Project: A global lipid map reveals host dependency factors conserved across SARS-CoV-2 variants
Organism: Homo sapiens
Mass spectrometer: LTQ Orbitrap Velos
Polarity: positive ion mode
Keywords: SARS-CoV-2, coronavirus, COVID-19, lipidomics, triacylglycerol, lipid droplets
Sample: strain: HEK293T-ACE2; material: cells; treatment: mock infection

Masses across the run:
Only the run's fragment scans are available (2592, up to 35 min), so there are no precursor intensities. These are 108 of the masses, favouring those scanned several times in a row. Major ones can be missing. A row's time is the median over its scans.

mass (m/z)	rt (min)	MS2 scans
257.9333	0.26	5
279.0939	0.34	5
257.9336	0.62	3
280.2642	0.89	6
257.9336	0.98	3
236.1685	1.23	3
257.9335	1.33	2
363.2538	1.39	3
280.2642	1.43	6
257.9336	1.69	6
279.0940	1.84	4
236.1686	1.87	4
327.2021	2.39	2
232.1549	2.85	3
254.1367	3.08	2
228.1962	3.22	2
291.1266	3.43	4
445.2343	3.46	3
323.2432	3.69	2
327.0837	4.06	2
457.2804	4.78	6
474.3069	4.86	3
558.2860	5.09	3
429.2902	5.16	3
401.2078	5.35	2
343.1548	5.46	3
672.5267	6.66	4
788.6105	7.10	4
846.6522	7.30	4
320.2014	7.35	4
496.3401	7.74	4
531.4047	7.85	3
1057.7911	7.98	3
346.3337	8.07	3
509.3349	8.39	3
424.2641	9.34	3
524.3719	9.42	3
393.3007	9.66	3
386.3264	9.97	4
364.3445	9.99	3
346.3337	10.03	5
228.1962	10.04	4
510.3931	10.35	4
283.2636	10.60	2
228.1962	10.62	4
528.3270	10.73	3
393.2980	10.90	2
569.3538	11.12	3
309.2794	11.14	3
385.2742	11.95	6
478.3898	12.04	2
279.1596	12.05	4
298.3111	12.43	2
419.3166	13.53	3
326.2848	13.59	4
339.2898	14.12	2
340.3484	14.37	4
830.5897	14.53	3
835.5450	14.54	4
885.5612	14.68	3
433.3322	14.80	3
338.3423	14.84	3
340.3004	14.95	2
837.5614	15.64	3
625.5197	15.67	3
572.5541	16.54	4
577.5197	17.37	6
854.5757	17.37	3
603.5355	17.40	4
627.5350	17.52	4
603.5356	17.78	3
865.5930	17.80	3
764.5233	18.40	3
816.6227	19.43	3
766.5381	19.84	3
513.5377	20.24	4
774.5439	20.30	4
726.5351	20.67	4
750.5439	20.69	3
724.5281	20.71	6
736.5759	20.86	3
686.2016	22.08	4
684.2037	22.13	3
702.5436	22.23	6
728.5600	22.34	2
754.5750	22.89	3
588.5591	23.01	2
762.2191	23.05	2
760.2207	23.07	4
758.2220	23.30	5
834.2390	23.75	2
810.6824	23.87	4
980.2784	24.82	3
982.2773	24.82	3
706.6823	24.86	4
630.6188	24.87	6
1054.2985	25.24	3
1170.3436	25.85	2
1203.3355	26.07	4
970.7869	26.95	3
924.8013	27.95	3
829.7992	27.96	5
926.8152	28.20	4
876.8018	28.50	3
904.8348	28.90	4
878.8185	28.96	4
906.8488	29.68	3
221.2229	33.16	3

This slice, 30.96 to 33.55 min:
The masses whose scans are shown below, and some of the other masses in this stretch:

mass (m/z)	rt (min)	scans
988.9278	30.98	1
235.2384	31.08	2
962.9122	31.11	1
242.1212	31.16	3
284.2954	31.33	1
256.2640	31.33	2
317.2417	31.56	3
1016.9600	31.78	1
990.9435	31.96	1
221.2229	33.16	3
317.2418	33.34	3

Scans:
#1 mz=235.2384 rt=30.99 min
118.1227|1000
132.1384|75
Ion formula probably C12H31N2O2+. Estimated probability 0.81.
Peak formulas, by exact mass:
- 118.1227 = C6H16NO+ (C6H15NO lost)
- 132.1384 = C7H18NO+ (C5H13NO lost)

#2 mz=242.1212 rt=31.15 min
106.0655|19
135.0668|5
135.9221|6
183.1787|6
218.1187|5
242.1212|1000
Ion formula probably C12H20NO2S+. A better scan would help confirm this.

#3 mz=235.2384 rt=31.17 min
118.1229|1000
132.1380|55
Ion formula probably C12H31N2O2+. Estimated probability 0.76.
Peak formulas, by exact mass:
- 118.1229 = C6H16NO+ (C6H15NO lost)
- 132.1380 = C7H18NO+ (C5H13NO lost)

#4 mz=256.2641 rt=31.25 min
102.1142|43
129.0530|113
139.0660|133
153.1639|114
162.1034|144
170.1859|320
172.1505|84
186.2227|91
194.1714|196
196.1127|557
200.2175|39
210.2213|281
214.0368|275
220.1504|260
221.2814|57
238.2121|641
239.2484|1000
Ion formula probably C16H34NO+. A better scan would help confirm this. Much of the strong signal is not assigned to this ion.

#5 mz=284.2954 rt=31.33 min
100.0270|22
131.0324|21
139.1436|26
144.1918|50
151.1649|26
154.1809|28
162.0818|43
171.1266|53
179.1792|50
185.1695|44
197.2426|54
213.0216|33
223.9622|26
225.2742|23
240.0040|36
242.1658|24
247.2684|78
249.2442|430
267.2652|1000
Ion formula probably C18H38NO+.

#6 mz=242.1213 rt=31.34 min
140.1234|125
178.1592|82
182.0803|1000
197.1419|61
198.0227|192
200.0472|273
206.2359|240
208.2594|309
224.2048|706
Ion formula probably C12H20NO2S+. A better scan would help confirm this. Much of the strong signal is not assigned to this ion.

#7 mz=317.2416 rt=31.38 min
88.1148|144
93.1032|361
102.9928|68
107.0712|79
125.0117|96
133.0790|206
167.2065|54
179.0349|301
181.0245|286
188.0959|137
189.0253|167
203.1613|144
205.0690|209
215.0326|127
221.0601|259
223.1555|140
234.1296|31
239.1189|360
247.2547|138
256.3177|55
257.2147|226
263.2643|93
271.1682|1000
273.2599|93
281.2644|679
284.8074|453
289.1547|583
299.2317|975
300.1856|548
Precursor loses H2O to 299.2317, HCl to 281.2644.

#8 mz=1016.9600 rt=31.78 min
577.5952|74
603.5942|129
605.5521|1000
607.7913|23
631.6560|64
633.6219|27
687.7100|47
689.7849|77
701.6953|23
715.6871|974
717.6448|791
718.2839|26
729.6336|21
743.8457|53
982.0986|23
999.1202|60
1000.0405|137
Ion formula probably C65H126NO6+. Estimated probability 0.77.
Peak formulas, by exact mass:
- 605.5521 = C39H73O4+
- 715.6871 = C47H89NO3+•

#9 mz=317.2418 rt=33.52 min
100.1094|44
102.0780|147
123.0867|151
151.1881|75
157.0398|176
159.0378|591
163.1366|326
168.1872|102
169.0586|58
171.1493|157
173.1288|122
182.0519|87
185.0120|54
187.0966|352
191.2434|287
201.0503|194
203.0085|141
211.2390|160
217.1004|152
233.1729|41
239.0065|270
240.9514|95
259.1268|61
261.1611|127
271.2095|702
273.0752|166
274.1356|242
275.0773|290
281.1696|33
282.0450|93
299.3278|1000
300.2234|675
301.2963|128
Small ions: 171.1493 C9H19N2O+.

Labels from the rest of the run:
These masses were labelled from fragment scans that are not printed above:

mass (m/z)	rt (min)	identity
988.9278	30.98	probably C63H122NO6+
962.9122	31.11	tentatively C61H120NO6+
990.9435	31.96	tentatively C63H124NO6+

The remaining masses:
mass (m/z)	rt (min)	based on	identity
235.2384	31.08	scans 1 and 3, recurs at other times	tentatively C12H31N2O2+ (perhaps background, or a peak's tail)
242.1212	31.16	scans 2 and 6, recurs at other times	tentatively C12H20NO2S+ (perhaps background, or a peak's tail)
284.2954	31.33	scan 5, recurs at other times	tentatively C18H38NO+ (perhaps background, or a peak's tail)
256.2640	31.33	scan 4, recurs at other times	tentatively C16H34NO+ (the spectrum may be mixed) (perhaps background, or a peak's tail)
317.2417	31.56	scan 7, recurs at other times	not assigned (perhaps background, or a peak's tail)
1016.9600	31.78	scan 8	tentatively C65H126NO6+
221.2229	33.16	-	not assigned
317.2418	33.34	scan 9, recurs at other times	not assigned (perhaps background, or a peak's tail)